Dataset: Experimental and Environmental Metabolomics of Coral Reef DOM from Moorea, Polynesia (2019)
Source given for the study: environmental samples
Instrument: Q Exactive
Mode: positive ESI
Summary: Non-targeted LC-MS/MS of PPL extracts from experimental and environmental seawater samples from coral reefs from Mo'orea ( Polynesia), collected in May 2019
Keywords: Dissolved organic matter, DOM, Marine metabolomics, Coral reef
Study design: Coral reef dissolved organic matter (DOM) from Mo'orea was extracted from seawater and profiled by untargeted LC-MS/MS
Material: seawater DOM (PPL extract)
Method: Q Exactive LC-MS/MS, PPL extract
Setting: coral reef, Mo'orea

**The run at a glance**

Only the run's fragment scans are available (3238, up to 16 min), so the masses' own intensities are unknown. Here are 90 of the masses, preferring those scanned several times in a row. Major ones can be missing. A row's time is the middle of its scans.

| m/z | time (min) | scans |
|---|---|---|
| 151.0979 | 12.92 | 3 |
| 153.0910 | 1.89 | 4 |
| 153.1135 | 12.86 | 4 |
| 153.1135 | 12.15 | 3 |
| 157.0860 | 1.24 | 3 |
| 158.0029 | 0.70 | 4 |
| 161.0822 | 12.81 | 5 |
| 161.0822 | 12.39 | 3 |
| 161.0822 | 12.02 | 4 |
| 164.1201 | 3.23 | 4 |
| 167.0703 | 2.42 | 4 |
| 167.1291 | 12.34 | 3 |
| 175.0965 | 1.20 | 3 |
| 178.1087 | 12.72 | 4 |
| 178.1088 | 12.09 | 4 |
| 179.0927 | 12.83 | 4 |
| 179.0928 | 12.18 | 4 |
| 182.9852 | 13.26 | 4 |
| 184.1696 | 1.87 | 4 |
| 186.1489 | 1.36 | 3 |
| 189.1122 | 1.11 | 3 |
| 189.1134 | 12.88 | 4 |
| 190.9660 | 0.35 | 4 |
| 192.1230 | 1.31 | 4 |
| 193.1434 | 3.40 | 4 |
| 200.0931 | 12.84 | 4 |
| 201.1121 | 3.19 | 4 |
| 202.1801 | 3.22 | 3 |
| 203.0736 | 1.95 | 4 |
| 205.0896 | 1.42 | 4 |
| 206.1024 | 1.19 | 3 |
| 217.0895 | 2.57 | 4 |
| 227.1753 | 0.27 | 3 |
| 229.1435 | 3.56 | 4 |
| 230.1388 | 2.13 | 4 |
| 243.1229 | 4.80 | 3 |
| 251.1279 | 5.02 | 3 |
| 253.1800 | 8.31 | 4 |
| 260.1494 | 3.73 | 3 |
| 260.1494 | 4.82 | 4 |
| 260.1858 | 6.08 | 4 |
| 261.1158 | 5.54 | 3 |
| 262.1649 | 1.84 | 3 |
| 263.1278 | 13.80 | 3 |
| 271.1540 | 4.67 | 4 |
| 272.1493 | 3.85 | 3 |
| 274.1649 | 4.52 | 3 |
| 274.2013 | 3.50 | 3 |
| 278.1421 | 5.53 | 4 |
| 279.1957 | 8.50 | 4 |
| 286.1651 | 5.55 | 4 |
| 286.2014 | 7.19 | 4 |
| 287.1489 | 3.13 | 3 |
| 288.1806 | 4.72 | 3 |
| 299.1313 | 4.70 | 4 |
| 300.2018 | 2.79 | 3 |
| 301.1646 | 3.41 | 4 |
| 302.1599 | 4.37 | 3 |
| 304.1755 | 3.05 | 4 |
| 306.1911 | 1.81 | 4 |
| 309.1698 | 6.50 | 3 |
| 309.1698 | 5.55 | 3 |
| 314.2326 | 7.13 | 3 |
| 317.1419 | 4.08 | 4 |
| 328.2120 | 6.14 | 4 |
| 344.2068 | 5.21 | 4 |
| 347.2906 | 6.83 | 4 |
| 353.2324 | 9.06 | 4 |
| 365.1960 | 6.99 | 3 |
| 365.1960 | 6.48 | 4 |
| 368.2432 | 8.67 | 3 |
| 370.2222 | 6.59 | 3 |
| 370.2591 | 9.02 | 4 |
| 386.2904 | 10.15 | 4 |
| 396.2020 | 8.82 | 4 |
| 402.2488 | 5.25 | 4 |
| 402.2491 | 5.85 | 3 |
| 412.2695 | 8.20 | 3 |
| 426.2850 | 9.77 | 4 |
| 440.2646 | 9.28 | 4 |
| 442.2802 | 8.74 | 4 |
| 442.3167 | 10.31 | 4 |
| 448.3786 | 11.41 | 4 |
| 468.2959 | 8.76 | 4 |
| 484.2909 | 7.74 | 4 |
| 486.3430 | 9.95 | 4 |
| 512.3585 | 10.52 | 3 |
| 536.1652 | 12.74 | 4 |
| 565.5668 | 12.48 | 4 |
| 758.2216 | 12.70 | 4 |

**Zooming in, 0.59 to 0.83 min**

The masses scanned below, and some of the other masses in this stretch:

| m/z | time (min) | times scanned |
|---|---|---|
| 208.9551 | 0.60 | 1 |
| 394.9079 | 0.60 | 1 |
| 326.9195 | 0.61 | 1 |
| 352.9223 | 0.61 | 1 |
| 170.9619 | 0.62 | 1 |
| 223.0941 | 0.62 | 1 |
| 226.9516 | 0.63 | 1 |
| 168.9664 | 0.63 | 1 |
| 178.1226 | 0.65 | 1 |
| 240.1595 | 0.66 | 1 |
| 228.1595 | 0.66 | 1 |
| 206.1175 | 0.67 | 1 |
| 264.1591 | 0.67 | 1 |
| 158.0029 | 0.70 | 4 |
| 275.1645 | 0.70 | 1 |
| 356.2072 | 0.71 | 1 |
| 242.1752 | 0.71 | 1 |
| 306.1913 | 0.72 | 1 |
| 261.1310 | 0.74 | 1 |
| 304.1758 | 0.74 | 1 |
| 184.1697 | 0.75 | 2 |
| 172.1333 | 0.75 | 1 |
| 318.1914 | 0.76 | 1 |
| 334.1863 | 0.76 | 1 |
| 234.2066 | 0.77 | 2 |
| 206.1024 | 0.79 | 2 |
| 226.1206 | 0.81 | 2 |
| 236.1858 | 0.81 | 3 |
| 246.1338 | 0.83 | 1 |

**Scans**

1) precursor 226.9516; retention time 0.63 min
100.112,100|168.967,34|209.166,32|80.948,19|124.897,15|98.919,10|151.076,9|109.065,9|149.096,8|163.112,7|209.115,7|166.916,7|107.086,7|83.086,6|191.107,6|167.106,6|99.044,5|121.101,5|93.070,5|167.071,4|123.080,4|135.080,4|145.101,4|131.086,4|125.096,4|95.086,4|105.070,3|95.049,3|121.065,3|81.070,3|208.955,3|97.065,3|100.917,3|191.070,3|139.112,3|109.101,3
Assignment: Reads as salt cluster ion. This scan alone may not settle the call. (p = 0.95)

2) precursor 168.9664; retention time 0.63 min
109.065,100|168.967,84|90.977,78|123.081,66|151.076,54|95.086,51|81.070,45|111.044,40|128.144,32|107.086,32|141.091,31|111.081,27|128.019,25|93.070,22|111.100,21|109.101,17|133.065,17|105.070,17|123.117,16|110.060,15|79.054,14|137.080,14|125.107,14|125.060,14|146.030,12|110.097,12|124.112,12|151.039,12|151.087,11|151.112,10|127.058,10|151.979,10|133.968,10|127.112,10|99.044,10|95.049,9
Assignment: Unassigned.

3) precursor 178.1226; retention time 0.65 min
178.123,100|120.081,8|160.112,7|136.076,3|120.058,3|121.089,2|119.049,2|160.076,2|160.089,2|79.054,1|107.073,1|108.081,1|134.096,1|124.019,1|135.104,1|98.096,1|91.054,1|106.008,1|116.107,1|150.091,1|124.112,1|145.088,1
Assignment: Ion C11H16NO+, likely [M+H]+ of C11H15NO; structure open. (p = 0.83).
Possible structures for C11H15NO [M+H]+ (probability):
- 0.35 4-(5-ethyl-2-pyridinyl)butan-2-one, CCc1ccc(CCC(C)=O)nc1
- 0.65 other
Annotated peaks:
- m/z 79.054 C6H7+
- m/z 91.054 C7H7+
- m/z 98.096 C6H12N+
- m/z 107.073 C7H9N+•
- m/z 108.081 C7H10N+
- m/z 119.049 C8H7O+
- m/z 120.058 C8H8O+•
- m/z 120.081 C8H10N+
- m/z 124.112 C8H14N+
- m/z 134.096 C9H12N+
- m/z 135.104 C9H13N+•
- m/z 136.076 C8H10NO+
- m/z 150.091 C9H12NO+
- m/z 160.089 C11H12O+•
- m/z 160.112 C11H14N+
- m/z 178.123 precursor

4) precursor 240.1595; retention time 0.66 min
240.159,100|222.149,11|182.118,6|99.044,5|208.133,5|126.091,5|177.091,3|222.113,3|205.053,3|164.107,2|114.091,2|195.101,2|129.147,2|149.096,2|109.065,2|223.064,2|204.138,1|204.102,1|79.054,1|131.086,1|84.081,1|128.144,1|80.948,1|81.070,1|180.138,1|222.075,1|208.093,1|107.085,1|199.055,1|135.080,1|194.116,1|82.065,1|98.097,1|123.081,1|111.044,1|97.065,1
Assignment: Tentative composition C13H22NO3+. (p = 0.51).
Annotated peaks:
- m/z 79.054 C6H7+
- m/z 81.070 C6H9+
- m/z 82.065 C5H8N+
- m/z 84.081 C5H10N+
- m/z 97.065 C6H9O+
- m/z 98.097 C6H12N+
- m/z 99.044 C5H7O2+
- m/z 107.085 C8H11+
- m/z 109.065 C7H9O+
- m/z 111.044 C6H7O2+
- m/z 114.091 C6H12NO+
- m/z 126.091 C7H12NO+
- m/z 128.144 C8H18N+
- m/z 164.107 C10H14NO+
- m/z 177.091 C11H13O2+
- m/z 180.138 C11H18NO+
- m/z 182.118 C10H16NO2+
- m/z 204.138 C13H18NO+
- m/z 208.133 C12H18NO2+
- m/z 222.149 C13H20NO2+
- m/z 240.159 precursor

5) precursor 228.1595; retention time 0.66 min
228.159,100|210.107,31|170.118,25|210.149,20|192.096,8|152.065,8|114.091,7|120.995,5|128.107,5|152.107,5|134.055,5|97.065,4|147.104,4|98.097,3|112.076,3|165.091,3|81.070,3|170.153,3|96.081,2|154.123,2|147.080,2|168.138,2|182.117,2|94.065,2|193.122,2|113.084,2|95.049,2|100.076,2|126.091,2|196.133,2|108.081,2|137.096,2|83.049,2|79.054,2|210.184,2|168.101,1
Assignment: Tentative composition C12H22NO3+. (p = 0.85).
Annotated peaks:
- m/z 79.054 C6H7+
- m/z 81.070 C6H9+
- m/z 83.049 C5H7O+
- m/z 94.065 C6H8N+
- m/z 95.049 C6H7O+
- m/z 96.081 C6H10N+
- m/z 97.065 C6H9O+
- m/z 98.097 C6H12N+
- m/z 100.076 C5H10NO+
- m/z 108.081 C7H10N+
- m/z 112.076 C6H10NO+
- m/z 114.091 C6H12NO+
- m/z 126.091 C7H12NO+
- m/z 128.107 C7H14NO+
- m/z 147.080 C10H11O+
- m/z 147.104 C10H13N+•
- m/z 152.107 C9H14NO+
- m/z 154.123 C9H16NO+
- m/z 168.138 C10H18NO+
- m/z 170.118 C9H16NO2+
- m/z 170.153 C10H20NO+
- m/z 193.122 C12H17O2+
- m/z 196.133 C11H18NO2+
- m/z 210.149 C12H20NO2+
- m/z 228.159 precursor

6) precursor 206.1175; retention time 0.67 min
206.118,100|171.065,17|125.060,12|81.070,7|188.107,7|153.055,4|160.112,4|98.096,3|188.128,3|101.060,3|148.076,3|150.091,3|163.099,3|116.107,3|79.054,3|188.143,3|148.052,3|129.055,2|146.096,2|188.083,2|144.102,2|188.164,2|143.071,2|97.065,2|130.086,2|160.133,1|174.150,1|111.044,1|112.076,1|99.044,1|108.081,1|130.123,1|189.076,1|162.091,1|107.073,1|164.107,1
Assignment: Tentative composition C12H16NO2+. (p = 0.80).
Annotated peaks:
- m/z 79.054 C6H7+
- m/z 81.070 C6H9+
- m/z 97.065 C6H9O+
- m/z 98.096 C6H12N+
- m/z 99.044 C5H7O2+
- m/z 101.060 C5H9O2+
- m/z 108.081 C7H10N+
- m/z 111.044 C6H7O2+
- m/z 112.076 C6H10NO+
- m/z 130.086 C6H12NO2+
- m/z 146.096 C10H12N+
- m/z 148.052 C9H8O2+•
- m/z 148.076 C9H10NO+
- m/z 150.091 C9H12NO+
- m/z 160.112 C11H14N+
- m/z 162.091 C10H12NO+
- m/z 163.099 C10H13NO+•
- m/z 164.107 C10H14NO+
- m/z 188.083 C12H12O2+•
- m/z 188.107 C12H14NO+
- m/z 206.118 precursor

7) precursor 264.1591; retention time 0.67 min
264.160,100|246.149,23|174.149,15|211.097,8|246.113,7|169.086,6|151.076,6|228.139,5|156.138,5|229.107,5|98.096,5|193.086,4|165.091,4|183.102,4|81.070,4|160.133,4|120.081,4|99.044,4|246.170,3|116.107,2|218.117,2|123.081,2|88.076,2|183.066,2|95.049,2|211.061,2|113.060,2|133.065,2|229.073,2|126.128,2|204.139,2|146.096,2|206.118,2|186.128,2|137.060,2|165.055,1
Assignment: Tentative composition C15H22NO3+. (p = 0.59).
Annotated peaks:
- m/z 81.070 C6H9+
- m/z 88.076 C4H10NO+
- m/z 95.049 C6H7O+
- m/z 98.096 C6H12N+
- m/z 99.044 C5H7O2+
- m/z 113.060 C6H9O2+
- m/z 116.107 C6H14NO+
- m/z 120.081 C8H10N+
- m/z 126.128 C8H16N+
- m/z 133.065 C9H9O+
- m/z 137.060 C8H9O2+
- m/z 146.096 C10H12N+
- m/z 151.076 C9H11O2+
- m/z 156.138 C9H18NO+
- m/z 160.133 C8H18NO2+
- m/z 165.055 C9H9O3+
- m/z 169.086 C9H13O3+
- m/z 183.102 C10H15O3+
- m/z 186.128 C13H16N+
- m/z 193.086 C11H13O3+
- m/z 204.139 C13H18NO+
- m/z 206.118 C12H16NO2+
- m/z 218.117 C13H16NO2+
- m/z 228.139 C15H18NO+
- m/z 246.149 C15H20NO2+
- m/z 264.160 precursor

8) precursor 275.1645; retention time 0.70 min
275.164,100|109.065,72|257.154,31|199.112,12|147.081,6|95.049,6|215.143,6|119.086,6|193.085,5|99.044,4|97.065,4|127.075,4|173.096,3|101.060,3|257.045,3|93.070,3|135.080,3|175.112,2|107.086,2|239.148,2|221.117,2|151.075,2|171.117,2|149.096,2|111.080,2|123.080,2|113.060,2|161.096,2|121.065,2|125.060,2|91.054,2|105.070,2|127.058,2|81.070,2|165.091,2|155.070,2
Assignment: Composition C17H23O3+; not identified further. (p = 1.00).
Annotated peaks:
- m/z 95.049 C6H7O+
- m/z 97.065 C6H9O+
- m/z 99.044 C5H7O2+
- m/z 101.060 C5H9O2+
- m/z 109.065 C7H9O+
- m/z 119.086 C9H11+
- m/z 147.081 C10H11O+
- m/z 173.096 C12H13O+
- m/z 193.085 C11H13O3+
- m/z 199.112 C14H15O+
- m/z 215.143 C15H19O+
- m/z 257.154 C17H21O2+
- m/z 275.164 precursor

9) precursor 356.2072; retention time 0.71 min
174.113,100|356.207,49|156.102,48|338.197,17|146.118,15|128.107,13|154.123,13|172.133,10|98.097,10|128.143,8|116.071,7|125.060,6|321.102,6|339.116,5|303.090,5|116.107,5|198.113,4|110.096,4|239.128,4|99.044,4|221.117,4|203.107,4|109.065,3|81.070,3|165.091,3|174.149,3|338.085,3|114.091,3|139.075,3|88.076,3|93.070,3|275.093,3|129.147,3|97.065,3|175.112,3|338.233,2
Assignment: Tentative composition C18H30NO6+. (p = 0.59).
Annotated peaks:
- m/z 98.097 C6H12N+
- m/z 99.044 C5H7O2+
- m/z 110.096 C7H12N+
- m/z 116.071 C5H10NO2+
- m/z 116.107 C6H14NO+
- m/z 128.107 C7H14NO+
- m/z 128.143 C8H18N+
- m/z 146.118 C7H16NO2+
- m/z 154.123 C9H16NO+
- m/z 156.102 C8H14NO2+
- m/z 172.133 C9H18NO2+
- m/z 174.113 C8H16NO3+
- m/z 198.113 C10H16NO3+
- m/z 239.128 C13H19O4+
- m/z 338.197 C18H28NO5+
- m/z 356.207 precursor

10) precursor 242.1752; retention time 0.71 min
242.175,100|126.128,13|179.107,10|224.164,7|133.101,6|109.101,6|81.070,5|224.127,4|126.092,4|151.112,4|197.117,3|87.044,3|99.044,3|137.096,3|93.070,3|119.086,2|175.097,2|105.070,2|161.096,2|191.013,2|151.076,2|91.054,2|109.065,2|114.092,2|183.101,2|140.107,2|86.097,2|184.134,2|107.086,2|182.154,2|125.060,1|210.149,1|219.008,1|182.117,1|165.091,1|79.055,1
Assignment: Composition C13H24NO3+; not identified further. (p = 0.99).
Annotated peaks:
- m/z 79.055 C6H7+
- m/z 81.070 C6H9+
- m/z 86.097 C5H12N+
- m/z 87.044 C4H7O2+
- m/z 91.054 C7H7+
- m/z 93.070 C7H9+
- m/z 99.044 C5H7O2+
- m/z 105.070 C8H9+
- m/z 107.086 C8H11+
- m/z 109.065 C7H9O+
- m/z 109.101 C8H13+
- m/z 114.092 C6H12NO+
- m/z 119.086 C9H11+
- m/z 126.092 C7H12NO+
- m/z 126.128 C8H16N+
- m/z 140.107 C8H14NO+
- m/z 161.096 C11H13O+
- m/z 179.107 C11H15O2+
- m/z 182.117 C10H16NO2+
- m/z 182.154 C11H20NO+
- m/z 183.101 C10H15O3+
- m/z 184.134 C10H18NO2+
- m/z 197.117 C11H17O3+
- m/z 210.149 C12H20NO2+
- m/z 224.164 C13H22NO2+
- m/z 242.175 precursor

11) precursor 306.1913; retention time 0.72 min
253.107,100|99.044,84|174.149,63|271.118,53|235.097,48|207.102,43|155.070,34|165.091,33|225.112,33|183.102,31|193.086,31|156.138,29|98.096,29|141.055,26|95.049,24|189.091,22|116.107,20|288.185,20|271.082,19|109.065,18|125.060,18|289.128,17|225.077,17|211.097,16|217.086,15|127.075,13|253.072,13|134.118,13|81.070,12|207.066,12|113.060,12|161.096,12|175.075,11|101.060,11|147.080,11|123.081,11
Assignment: Composition C14H28NO6+; not identified further. (p = 0.91).
Annotated peaks:
- m/z 81.070 C6H9+
- m/z 95.049 C6H7O+
- m/z 98.096 C6H12N+
- m/z 99.044 C5H7O2+
- m/z 101.060 C5H9O2+
- m/z 109.065 C7H9O+
- m/z 113.060 C6H9O2+
- m/z 116.107 C6H14NO+
- m/z 134.118 C6H16NO2+
- m/z 141.055 C7H9O3+
- m/z 147.080 C10H11O+
- m/z 155.070 C8H11O3+
- m/z 156.138 C9H18NO+
- m/z 161.096 C11H13O+
- m/z 174.149 C9H20NO2+
- m/z 175.075 C11H11O2+
- m/z 189.091 C12H13O2+
- m/z 193.086 C11H13O3+
- m/z 207.102 C12H15O3+
- m/z 211.097 C11H15O4+
- m/z 225.112 C12H17O4+

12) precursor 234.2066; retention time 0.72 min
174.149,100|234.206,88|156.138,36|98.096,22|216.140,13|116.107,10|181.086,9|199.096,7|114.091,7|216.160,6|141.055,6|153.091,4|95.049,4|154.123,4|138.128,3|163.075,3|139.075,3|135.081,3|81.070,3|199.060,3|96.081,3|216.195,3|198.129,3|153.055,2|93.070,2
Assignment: Ion C12H28NO3+, likely [M+H]+ of C12H27NO3; structure open. (p = 0.96). Class: Organooxygen compounds.
Annotated peaks:
- m/z 98.096 C6H12N+
- m/z 114.091 C6H12NO+
- m/z 116.107 C6H14NO+
- m/z 156.138 C9H18NO+
- m/z 174.149 C9H20NO2+
- m/z 234.206 precursor

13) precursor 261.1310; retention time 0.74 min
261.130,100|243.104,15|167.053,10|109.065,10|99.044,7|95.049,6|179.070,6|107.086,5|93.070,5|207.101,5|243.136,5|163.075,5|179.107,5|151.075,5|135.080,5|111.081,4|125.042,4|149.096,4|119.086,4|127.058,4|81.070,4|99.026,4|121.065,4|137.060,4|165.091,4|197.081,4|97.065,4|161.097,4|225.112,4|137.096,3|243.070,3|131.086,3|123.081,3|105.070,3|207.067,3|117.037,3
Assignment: Ion C10H22NaO6+, likely [M+Na]+ of C10H22O6; structure open. This ion alone may not settle the call. (p = 0.71).
Annotated peaks:
- m/z 81.070 C6H9+
- m/z 93.070 C7H9+
- m/z 95.049 C6H7O+
- m/z 97.065 C6H9O+
- m/z 99.044 C5H7O2+
- m/z 105.070 C8H9+
- m/z 107.086 C8H11+
- m/z 109.065 C7H9O+
- m/z 111.081 C7H11O+
- m/z 119.086 C9H11+
- m/z 137.060 C8H9O2+
- m/z 151.075 C9H11O2+
- m/z 261.130 precursor

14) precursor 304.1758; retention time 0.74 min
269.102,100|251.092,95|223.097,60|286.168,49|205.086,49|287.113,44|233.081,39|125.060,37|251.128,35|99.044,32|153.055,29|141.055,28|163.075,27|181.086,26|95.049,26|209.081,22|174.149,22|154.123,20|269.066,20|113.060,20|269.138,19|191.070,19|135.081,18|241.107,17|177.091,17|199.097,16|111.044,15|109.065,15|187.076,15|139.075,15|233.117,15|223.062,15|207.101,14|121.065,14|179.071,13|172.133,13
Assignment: Tentative composition C14H26NO6+. (p = 0.67).
Annotated peaks:
- m/z 95.049 C6H7O+
- m/z 99.044 C5H7O2+
- m/z 109.065 C7H9O+
- m/z 111.044 C6H7O2+
- m/z 113.060 C6H9O2+
- m/z 139.075 C8H11O2+
- m/z 141.055 C7H9O3+
- m/z 153.055 C8H9O3+
- m/z 154.123 C9H16NO+
- m/z 163.075 C10H11O2+
- m/z 172.133 C9H18NO2+
- m/z 174.149 C9H20NO2+
- m/z 177.091 C11H13O2+
- m/z 187.076 C12H11O2+
- m/z 191.070 C11H11O3+
- m/z 199.097 C10H15O4+
- m/z 205.086 C12H13O3+
- m/z 207.101 C12H15O3+
- m/z 209.081 C11H13O4+
- m/z 223.097 C12H15O4+
- m/z 233.117 C14H17O3+
- m/z 241.107 C12H17O5+
- m/z 251.128 C14H19O4+
- m/z 269.138 C14H21O5+

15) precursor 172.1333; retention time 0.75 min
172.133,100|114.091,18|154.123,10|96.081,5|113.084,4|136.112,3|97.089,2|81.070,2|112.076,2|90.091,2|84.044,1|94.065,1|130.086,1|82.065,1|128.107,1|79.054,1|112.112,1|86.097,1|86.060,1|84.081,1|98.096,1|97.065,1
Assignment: Composition C9H18NO2+; not identified further. (p = 0.99).
Annotated peaks:
- m/z 79.054 C6H7+
- m/z 81.070 C6H9+
- m/z 82.065 C5H8N+
- m/z 84.044 C4H6NO+
- m/z 90.091 C4H12NO+
- m/z 94.065 C6H8N+
- m/z 96.081 C6H10N+
- m/z 112.076 C6H10NO+
- m/z 112.112 C7H14N+
- m/z 114.091 C6H12NO+
- m/z 128.107 C7H14NO+
- m/z 130.086 C6H12NO2+
- m/z 136.112 C9H14N+
- m/z 154.123 C9H16NO+
- m/z 172.133 precursor

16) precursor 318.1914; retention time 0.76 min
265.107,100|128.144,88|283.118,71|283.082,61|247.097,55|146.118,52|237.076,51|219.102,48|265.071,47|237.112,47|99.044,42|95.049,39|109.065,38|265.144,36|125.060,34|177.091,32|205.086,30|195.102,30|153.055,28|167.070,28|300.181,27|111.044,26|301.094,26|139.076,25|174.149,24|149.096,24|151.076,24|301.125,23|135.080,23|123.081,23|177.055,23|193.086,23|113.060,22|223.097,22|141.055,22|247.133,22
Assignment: Likely calcium adduct ion: CaC10H31N4O3Na+. (p = 0.57)

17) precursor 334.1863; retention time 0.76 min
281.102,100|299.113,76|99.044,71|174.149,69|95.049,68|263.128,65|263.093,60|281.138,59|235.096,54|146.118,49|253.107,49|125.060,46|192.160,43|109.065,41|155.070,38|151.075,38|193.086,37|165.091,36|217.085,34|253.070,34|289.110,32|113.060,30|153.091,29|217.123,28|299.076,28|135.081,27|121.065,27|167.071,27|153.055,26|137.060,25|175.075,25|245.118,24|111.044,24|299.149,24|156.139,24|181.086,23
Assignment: Tentative composition C15H28NO7+. (p = 0.80).
Annotated peaks:
- m/z 95.049 C6H7O+
- m/z 99.044 C5H7O2+
- m/z 109.065 C7H9O+
- m/z 111.044 C6H7O2+
- m/z 113.060 C6H9O2+
- m/z 137.060 C8H9O2+
- m/z 151.075 C9H11O2+
- m/z 153.055 C8H9O3+
- m/z 155.070 C8H11O3+
- m/z 156.139 C9H18NO+
- m/z 167.071 C9H11O3+
- m/z 174.149 C9H20NO2+
- m/z 175.075 C11H11O2+
- m/z 181.086 C10H13O3+
- m/z 192.160 C9H22NO3+
- m/z 217.085 C13H13O3+
- m/z 217.123 C14H17O2+
- m/z 235.096 C13H15O4+
- m/z 245.118 C15H17O3+
- m/z 253.107 C13H17O5+
- m/z 263.128 C15H19O4+
- m/z 281.138 C15H21O5+
- m/z 299.149 C15H23O6+

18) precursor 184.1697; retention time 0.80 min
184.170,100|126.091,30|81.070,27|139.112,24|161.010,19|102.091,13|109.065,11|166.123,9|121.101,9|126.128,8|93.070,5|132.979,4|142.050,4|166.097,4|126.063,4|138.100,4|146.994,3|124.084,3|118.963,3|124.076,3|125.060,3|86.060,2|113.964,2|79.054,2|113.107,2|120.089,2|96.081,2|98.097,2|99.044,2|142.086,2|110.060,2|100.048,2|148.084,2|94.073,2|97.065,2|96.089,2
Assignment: Composition C11H22NO+; not identified further. (p = 0.95).
Annotated peaks:
- m/z 79.054 C6H7+
- m/z 81.070 C6H9+
- m/z 86.060 C4H8NO+
- m/z 93.070 C7H9+
- m/z 96.081 C6H10N+
- m/z 97.065 C6H9O+
- m/z 98.097 C6H12N+
- m/z 102.091 C5H12NO+
- m/z 126.091 C7H12NO+
- m/z 126.128 C8H16N+
- m/z 139.112 C9H15O+
- m/z 184.170 precursor

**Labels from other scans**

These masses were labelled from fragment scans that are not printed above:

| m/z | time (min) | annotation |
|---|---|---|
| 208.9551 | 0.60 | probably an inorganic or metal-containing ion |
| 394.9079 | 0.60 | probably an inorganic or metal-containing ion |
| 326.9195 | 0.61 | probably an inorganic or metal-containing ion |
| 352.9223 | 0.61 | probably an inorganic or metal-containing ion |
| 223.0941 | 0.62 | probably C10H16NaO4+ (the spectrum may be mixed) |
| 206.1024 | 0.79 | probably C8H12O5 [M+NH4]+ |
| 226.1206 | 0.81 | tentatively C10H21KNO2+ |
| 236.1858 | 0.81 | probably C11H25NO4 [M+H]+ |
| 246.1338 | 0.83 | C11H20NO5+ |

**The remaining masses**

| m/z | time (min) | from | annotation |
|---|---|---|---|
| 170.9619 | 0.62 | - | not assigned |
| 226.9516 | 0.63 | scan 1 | probably a salt cluster ion |
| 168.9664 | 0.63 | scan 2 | not assigned |
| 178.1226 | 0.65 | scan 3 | probably C11H15NO [M+H]+ |
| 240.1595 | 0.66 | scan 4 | tentatively C13H22NO3+ |
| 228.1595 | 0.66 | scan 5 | tentatively C12H22NO3+ |
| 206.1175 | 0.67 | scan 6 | tentatively C12H16NO2+ |
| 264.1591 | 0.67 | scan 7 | tentatively C15H22NO3+ |
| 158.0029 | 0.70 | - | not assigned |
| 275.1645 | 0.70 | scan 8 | C17H23O3+ |
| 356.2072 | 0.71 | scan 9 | tentatively C18H30NO6+ |
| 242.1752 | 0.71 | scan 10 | C13H24NO3+ |
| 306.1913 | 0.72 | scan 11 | C14H28NO6+ |
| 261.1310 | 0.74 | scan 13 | probably C10H22O6 [M+Na]+ |
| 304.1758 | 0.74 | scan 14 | tentatively C14H26NO6+ |
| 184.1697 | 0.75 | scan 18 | C11H22NO+ |
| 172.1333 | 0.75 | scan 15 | C9H18NO2+ |
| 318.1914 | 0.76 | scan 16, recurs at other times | probably a calcium adduct ion (perhaps background, or a peak's tail) |
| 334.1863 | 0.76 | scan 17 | tentatively C15H28NO7+ |
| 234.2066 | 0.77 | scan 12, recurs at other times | probably C12H27NO3 [M+H]+ (perhaps background, or a peak's tail) |